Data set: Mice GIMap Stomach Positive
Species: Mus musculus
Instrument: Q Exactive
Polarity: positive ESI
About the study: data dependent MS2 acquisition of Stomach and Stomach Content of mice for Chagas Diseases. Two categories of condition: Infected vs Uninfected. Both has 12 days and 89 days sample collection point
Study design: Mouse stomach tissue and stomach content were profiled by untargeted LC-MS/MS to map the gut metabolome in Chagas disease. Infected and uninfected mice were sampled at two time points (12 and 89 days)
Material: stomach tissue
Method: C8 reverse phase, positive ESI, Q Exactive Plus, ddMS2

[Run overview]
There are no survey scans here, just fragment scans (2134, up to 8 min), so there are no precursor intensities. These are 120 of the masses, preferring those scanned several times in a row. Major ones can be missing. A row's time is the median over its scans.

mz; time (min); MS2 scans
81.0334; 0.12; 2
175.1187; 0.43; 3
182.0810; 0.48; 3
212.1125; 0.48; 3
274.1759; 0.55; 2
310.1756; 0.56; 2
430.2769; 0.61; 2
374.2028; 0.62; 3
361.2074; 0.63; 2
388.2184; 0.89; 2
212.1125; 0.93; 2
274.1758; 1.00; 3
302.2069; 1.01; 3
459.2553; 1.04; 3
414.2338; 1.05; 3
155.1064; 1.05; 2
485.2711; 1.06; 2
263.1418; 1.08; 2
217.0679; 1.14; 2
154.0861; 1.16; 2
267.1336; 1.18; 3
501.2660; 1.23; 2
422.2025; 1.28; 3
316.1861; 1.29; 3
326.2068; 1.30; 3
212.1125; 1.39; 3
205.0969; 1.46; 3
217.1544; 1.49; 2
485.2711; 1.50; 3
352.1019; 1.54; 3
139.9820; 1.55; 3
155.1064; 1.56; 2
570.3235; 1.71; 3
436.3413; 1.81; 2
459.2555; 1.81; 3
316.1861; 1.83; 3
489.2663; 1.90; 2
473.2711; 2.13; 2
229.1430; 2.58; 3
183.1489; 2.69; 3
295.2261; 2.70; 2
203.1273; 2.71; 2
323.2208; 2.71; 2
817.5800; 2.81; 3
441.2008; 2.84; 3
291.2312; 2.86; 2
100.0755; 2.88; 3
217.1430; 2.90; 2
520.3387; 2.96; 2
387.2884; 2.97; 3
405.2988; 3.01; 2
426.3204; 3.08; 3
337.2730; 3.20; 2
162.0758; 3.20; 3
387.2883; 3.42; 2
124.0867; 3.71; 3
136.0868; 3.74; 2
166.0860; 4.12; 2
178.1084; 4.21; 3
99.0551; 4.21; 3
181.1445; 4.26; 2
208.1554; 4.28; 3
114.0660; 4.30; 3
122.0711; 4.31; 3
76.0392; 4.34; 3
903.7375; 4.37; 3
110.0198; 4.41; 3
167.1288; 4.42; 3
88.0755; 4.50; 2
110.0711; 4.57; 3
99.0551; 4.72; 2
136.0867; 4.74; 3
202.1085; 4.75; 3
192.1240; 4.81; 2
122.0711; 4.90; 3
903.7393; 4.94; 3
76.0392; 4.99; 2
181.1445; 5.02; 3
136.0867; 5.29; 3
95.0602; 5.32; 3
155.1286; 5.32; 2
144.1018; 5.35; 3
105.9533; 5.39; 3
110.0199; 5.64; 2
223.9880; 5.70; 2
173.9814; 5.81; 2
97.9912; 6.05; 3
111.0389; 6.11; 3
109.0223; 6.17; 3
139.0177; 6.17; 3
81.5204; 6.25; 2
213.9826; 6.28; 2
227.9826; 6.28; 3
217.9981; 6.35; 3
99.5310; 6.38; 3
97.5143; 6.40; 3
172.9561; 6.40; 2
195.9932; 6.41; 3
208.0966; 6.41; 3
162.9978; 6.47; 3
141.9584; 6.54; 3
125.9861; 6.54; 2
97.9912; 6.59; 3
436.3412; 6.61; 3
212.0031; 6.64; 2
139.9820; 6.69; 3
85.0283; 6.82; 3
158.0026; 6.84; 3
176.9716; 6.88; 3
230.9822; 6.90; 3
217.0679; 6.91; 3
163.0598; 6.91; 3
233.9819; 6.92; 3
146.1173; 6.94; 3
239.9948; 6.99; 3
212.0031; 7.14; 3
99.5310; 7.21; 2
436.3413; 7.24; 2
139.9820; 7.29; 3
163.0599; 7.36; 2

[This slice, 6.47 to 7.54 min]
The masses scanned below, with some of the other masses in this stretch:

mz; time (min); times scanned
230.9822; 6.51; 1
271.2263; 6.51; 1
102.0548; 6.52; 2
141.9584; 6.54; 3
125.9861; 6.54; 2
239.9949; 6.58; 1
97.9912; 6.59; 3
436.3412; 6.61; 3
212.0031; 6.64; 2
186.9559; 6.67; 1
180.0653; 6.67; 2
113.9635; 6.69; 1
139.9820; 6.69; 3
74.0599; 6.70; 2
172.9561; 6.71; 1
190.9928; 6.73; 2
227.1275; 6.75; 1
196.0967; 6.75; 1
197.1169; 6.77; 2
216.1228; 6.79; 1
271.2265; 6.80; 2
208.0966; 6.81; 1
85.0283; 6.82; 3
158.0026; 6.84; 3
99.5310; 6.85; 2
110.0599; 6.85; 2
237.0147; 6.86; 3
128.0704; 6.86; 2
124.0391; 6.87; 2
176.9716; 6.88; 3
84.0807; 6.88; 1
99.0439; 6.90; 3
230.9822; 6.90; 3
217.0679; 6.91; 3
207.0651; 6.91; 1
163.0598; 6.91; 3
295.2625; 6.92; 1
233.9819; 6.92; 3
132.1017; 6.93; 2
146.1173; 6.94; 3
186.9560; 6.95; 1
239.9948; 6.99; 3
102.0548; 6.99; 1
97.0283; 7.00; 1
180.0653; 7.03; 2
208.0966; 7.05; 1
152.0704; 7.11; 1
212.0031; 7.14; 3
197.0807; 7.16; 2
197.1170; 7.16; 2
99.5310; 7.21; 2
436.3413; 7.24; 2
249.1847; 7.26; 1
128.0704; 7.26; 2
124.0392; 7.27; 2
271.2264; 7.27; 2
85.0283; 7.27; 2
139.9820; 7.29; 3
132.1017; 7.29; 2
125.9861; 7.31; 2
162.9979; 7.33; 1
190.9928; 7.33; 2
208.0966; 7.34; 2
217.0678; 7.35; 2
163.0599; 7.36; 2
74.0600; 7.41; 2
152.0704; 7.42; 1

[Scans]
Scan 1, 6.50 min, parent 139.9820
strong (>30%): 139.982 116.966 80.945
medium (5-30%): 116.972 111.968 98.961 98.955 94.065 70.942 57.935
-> Reads as inorganic or metal-containing ion. Estimated probability 0.80.

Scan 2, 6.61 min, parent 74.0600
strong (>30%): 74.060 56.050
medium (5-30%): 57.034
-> Tentatively Aminoacetone, CC(=O)CN (C3H7NO, [M+H]+). Estimated probability 0.52.
Structure candidates for C3H7NO [M+H]+, most likely first:
  Aminoacetone, CC(=O)CN (52%)
  other (48%)
Annotated peaks:
  74.060: C3H8NO+ precursor
  57.034: C3H5O+ (loss of NH3)
  56.050: C3H6N+ (loss of H2O)

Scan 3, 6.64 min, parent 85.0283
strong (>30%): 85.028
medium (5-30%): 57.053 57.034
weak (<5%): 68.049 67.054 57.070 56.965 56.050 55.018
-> Ion C4H5O2+, likely [M+H]+ of C4H4O2; structure open. Estimated probability 0.88.
Annotated peaks:
  85.028: C4H5O2+ precursor
  57.034: C3H5O+ (loss of CO)
  55.018: C3H3O+ (loss of CH2O)

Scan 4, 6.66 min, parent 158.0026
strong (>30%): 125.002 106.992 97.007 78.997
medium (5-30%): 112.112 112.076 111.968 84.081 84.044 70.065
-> Formula: undetermined. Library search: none.

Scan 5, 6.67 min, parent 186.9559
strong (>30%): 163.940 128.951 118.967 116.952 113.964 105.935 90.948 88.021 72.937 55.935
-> Reads as inorganic or metal-containing ion. Estimated probability 0.80.

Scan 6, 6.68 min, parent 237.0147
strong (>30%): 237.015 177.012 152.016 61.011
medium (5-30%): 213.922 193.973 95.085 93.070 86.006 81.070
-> Tentatively 2-(4,5-dihydro-1,3-thiazol-2-yl)-1,3-benzothiazol-6-ol, Oc1ccc2nc(C3=NCCS3)sc2c1 (C10H8N2OS2, [M+H]+). Estimated probability 0.51.
Structure candidates for C10H8N2OS2 [M+H]+, most likely first:
  2-(4,5-dihydro-1,3-thiazol-2-yl)-1,3-benzothiazol-6-ol, Oc1ccc2nc(C3=NCCS3)sc2c1 (51%)
  2-(4,5-dihydro-1,3-thiazol-2-yl)-1,2-benzothiazol-3-one, O=c1c2ccccc2sn1C1=NCCS1 (4%)
  2-(4,5-dihydro-1,3-thiazol-2-yl)-1,3-benzothiazol-4-ol, Oc1cccc2sc(C3=NCCS3)nc12 (4%)
  other (41%)
Annotated peaks:
  237.015: C10H9N2OS2+ precursor
  177.012: C8H5N2OS+ (loss of C2H4S)
  152.016: C7H6NOS+ (loss of C3H3NS)
  86.006: C3H4NS+ (loss of C7H5NOS)
  61.011: C2H5S+ (loss of C8H4N2OS)

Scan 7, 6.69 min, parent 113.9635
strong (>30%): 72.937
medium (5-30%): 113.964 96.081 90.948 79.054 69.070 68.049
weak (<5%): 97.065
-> Probably not a sample metabolite as such: iron adduct ion, FeC2H4NO+. Estimated probability 0.97.

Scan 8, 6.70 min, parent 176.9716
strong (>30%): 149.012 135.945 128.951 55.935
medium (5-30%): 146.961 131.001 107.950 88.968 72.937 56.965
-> Reads as inorganic or metal-containing ion. Estimated probability 0.80.

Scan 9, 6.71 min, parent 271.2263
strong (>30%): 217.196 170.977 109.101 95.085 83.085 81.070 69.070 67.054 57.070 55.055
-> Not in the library, but it fragments like FA 18:2;O offset by -26.0157 = -C2H2. Likely C16H30O3, observed as [M+H]+. The link is tentative.
Annotated peaks:
  217.196: C16H25+ (loss of 3 H2O)
  109.101: C8H13+ (loss of C8H18O3)
  95.085: C7H11+ (loss of C9H20O3)
  83.085: C6H11+ (loss of C10H20O3)
  81.070: C6H9+ (loss of C10H22O3)
  69.070: C5H9+
  67.054: C5H7+
  57.070: C4H9+
  55.055: C4H7+

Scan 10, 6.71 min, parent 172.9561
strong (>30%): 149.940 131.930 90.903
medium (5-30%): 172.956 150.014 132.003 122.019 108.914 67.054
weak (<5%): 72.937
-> Reads as inorganic or metal-containing ion. Estimated probability 0.80.

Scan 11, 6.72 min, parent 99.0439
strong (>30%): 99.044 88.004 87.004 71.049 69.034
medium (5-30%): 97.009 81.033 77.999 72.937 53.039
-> Ion formula probably C5H7O2+.

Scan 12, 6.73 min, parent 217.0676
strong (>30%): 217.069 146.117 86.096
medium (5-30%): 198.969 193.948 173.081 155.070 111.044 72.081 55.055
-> Fragments with one fitting formula: 55.055 C4H7+. Formula: undetermined. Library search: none.

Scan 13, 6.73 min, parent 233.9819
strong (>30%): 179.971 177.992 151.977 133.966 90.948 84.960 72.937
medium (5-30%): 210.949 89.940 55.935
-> Reads as inorganic or metal-containing ion. Estimated probability 0.80.

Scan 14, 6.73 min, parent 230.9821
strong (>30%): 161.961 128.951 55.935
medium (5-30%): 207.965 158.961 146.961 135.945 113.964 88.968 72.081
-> Reads as inorganic or metal-containing ion. Estimated probability 0.80.

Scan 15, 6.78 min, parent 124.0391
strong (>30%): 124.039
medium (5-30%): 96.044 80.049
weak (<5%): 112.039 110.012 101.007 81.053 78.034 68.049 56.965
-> Composition C6H6NO2+; not identified further. Estimated probability 1.00. Class: Pyridines and derivatives.
Annotated peaks:
  124.039: C6H6NO2+ precursor
  96.044: C5H6NO+ (loss of CO)
  80.049: C5H6N+ (loss of CO2)
  78.034: C5H4N+ (loss of CH2O2)
  68.049: C4H6N+ (loss of C2O2)

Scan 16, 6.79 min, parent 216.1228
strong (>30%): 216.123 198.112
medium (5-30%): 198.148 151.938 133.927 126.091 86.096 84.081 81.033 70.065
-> Composition C10H18NO4+; not identified further. Estimated probability 0.99.
Annotated peaks:
  216.123: C10H18NO4+ precursor
  198.112: C10H16NO3+ (loss of H2O)
  126.091: C7H12NO+ (loss of C3H6O3)
  86.096: C5H12N+ (loss of C5H6O4)
  84.081: C5H10N+ (loss of C5H8O4)
  81.033: C5H5O+ (loss of C5H13NO3)
  70.065: C4H8N+ (loss of C6H10O4)

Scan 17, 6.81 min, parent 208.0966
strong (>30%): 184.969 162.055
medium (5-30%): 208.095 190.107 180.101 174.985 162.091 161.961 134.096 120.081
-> Ion C11H14NO3+, likely [M+H]+ of C11H13NO3; structure open. Estimated probability 0.90.
Structure candidates for C11H13NO3 [M+H]+, most likely first:
  N-acetylphenylalanine, CC(=O)NC(Cc1ccccc1)C(=O)O (35%)
  ethyl 2-acetamidobenzoate, CCOC(=O)c1ccccc1NC(C)=O (4%)
  other (61%)
Annotated peaks:
  208.095: C11H14NO3+ precursor
  180.101: C10H14NO2+ (loss of CO)
  162.091: C10H12NO+ (loss of CH2O2)
  162.055: C9H8NO2+ (loss of C2H6O)
  134.096: C9H12N+ (loss of C2H2O3)
  120.081: C8H10N+ (loss of C3H4O3)

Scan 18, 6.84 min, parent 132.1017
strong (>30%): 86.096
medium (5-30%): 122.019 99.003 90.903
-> Ion C6H14NO2+, likely [M+H]+ of C6H13NO2; structure open. Estimated probability 0.98. Class: Carboxylic acids and derivatives.
Structure candidates for C6H13NO2 [M+H]+, most likely first:
  Leucine, CC(C)CC(N)C(=O)O (15%)
  Isoleucine, CCC(C)C(N)C(=O)O (13%)
  Norleucine, CCCCC(N)C(=O)O (3%)
  other (69%)
Annotated peaks:
  86.096: C5H12N+ (loss of CH2O2)

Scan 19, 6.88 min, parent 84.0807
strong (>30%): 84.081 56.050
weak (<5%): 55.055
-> Composition C5H10N+; not identified further. Estimated probability 1.00.
Annotated peaks:
  84.081: C5H10N+ precursor
  56.050: C3H6N+ (loss of C2H4)
  55.055: C4H7+ (loss of CH3N)

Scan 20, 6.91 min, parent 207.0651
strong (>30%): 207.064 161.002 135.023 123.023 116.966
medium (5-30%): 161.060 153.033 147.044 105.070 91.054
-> Composition C11H11O4+; not identified further. Estimated probability 0.95.
Annotated peaks:
  207.064: C11H11O4+ precursor
  161.060: C10H9O2+ (loss of CH2O2)
  147.044: C9H7O2+ (loss of C2H4O2)
  105.070: C8H9+ (loss of C3H2O4)
  91.054: C7H7+ (loss of C4H4O4)

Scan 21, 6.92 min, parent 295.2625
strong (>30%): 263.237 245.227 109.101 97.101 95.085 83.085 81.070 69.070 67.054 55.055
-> Composition C19H35O2+; not identified further. Estimated probability 1.00. Class: Fatty Acyls.
Annotated peaks:
  263.237: C18H31O+ (loss of CH4O)
  245.227: C18H29+
  109.101: C8H13+ (loss of C11H22O2)
  97.101: C7H13+ (loss of C12H22O2)
  95.085: C7H11+
  83.085: C6H11+
  81.070: C6H9+
  69.070: C5H9+
  67.054: C5H7+
  55.055: C4H7+

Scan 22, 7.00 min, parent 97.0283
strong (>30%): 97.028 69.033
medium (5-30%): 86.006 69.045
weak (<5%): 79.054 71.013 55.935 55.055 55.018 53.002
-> Composition C5H5O2+; not identified further. Possibly formed in the source. Estimated probability 1.00.
Annotated peaks:
  97.028: C5H5O2+ precursor
  71.013: C3H3O2+ (loss of C2H2)
  69.033: C4H5O+ (loss of CO)
  55.018: C3H3O+ (loss of C2H2O)
  53.002: C3HO+ (loss of C2H4O)

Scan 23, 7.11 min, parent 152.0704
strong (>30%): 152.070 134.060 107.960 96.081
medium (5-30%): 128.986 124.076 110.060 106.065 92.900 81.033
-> Composition C8H10NO2+; not identified further. Estimated probability 0.99.
Annotated peaks:
  152.070: C8H10NO2+ precursor
  134.060: C8H8NO+ (loss of H2O)
  124.076: C7H10NO+ (loss of CO)
  110.060: C6H8NO+ (loss of C2H2O)
  106.065: C7H8N+ (loss of CH2O2)
  96.081: C6H10N+ (loss of C2O2)
  81.033: C5H5O+ (loss of C3H5NO)

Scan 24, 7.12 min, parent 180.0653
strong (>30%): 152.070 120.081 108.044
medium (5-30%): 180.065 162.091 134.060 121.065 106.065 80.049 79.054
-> Composition C9H10NO3+; not identified further. Estimated probability 1.00.
Structure candidates, most likely first:
  alapyridaine, CC(C(=O)[O-])[n+]1cc(O)ccc1CO as [M+H-H2O]+ (4%)
  2-[2-formyl-5-(hydroxymethyl)pyrrol-1-yl]propanoic acid, CC(C(=O)O)n1c(C=O)ccc1CO as [M+H-H2O]+ (in silico) (4%)
  CC1C(=O)OCc2ccc(C=O)n21 as [M+H]+ (3%)
  other (89%)
Annotated peaks:
  180.065: C9H10NO3+ precursor
  152.070: C8H10NO2+ (loss of CO)
  134.060: C8H8NO+ (loss of CH2O2)
  121.065: C8H9O+ (loss of CHNO2)
  108.044: C6H6NO+ (loss of C3H4O2)
  106.065: C7H8N+ (loss of C2H2O3)
  80.049: C5H6N+ (loss of C4H4O3)
  79.054: C6H7+ (loss of C3H3NO3)

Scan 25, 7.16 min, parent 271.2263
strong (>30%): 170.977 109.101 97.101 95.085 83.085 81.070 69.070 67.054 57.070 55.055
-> Level 3: related to FA 18:2;O, with -C2H2 (-26.0157 Da). That gives C16H30O3 ([M+H]+). The scaffold is a hypothesis.
Annotated peaks:
  109.101: C8H13+ (loss of C8H18O3)
  97.101: C7H13+ (loss of C9H18O3)
  95.085: C7H11+ (loss of C9H20O3)
  83.085: C6H11+ (loss of C10H20O3)
  81.070: C6H9+ (loss of C10H22O3)
  69.070: C5H9+
  67.054: C5H7+
  57.070: C4H9+
  55.055: C4H7+

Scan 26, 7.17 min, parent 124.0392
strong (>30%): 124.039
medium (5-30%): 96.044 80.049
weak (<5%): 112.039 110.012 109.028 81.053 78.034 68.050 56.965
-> Composition C6H6NO2+; not identified further. Estimated probability 1.00. Class: Pyridines and derivatives.
Annotated peaks:
  124.039: C6H6NO2+ precursor
  96.044: C5H6NO+ (loss of CO)
  80.049: C5H6N+ (loss of CO2)
  78.034: C5H4N+ (loss of CH2O2)
  68.050: C4H6N+ (loss of C2O2)

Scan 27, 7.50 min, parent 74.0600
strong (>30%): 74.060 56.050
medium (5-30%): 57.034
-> Tentatively Aminoacetone, CC(=O)CN (C3H7NO, [M+H]+). Estimated probability 0.52.
Structure candidates for C3H7NO [M+H]+, most likely first:
  Aminoacetone, CC(=O)CN (52%)
  other (48%)
Annotated peaks:
  74.060: C3H8NO+ precursor
  57.034: C3H5O+ (loss of NH3)
  56.050: C3H6N+ (loss of H2O)

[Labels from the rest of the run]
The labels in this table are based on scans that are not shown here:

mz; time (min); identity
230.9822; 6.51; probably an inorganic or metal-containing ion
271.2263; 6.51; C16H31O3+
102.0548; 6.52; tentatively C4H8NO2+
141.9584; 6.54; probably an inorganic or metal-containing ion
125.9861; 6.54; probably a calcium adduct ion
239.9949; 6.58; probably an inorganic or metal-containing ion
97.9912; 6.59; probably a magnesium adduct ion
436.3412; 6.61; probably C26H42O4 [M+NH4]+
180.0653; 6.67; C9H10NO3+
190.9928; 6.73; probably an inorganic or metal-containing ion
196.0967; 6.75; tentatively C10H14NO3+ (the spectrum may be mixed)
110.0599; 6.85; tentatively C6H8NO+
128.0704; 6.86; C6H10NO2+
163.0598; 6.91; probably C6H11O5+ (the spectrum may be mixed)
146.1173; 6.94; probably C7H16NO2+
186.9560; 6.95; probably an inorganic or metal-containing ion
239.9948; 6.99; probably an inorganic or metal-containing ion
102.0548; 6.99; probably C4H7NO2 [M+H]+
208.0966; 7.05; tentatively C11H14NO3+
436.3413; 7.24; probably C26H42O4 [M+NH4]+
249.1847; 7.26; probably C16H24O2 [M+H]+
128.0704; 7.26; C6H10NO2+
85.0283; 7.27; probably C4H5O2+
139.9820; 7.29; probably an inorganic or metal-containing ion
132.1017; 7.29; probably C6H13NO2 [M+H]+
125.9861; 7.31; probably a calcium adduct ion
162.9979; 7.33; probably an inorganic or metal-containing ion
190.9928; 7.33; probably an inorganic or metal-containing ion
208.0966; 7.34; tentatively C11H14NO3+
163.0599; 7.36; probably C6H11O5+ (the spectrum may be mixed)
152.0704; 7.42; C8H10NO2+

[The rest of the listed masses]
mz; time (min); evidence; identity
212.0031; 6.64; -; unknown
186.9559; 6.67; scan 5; probably an inorganic or metal-containing ion
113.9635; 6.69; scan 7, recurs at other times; probably an iron adduct ion (perhaps background, or a peak's tail)
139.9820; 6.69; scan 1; probably an inorganic or metal-containing ion
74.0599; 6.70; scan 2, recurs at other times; tentatively Aminoacetone, C3H7NO [M+H]+ (perhaps background, or a peak's tail)
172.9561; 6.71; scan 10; probably an inorganic or metal-containing ion
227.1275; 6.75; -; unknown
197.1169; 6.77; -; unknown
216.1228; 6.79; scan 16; C10H18NO4+
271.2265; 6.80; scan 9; probably C16H30O3 [M+H]+
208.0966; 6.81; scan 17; probably C11H13NO3 [M+H]+
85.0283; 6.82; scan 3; probably C4H4O2 [M+H]+
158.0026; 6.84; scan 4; unknown
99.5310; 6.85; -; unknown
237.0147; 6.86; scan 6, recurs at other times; tentatively 2-(4,5-dihydro-1,3-thiazol-2-yl)-1,3-benzothiazol-6-ol, C10H8N2OS2 [M+H]+ (perhaps background, or a peak's tail)
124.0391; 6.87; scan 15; C6H6NO2+
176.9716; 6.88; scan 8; probably an inorganic or metal-containing ion
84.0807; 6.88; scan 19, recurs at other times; C5H10N+ (perhaps background, or a peak's tail)
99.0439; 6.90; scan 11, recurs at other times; tentatively C5H7O2+ (perhaps background, or a peak's tail)
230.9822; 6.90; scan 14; probably an inorganic or metal-containing ion
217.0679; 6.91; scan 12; unknown
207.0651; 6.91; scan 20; C11H11O4+
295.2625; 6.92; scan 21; C19H35O2+
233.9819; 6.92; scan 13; probably an inorganic or metal-containing ion
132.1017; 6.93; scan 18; probably C6H13NO2 [M+H]+
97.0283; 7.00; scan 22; C5H5O2+
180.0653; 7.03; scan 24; C9H10NO3+
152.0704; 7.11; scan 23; C8H10NO2+
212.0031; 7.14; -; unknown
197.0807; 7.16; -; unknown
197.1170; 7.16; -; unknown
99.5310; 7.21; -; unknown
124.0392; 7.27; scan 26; C6H6NO2+
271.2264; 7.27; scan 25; probably C16H30O3 [M+H]+
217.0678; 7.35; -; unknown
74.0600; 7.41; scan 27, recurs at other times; tentatively Aminoacetone, C3H7NO [M+H]+ (perhaps background, or a peak's tail)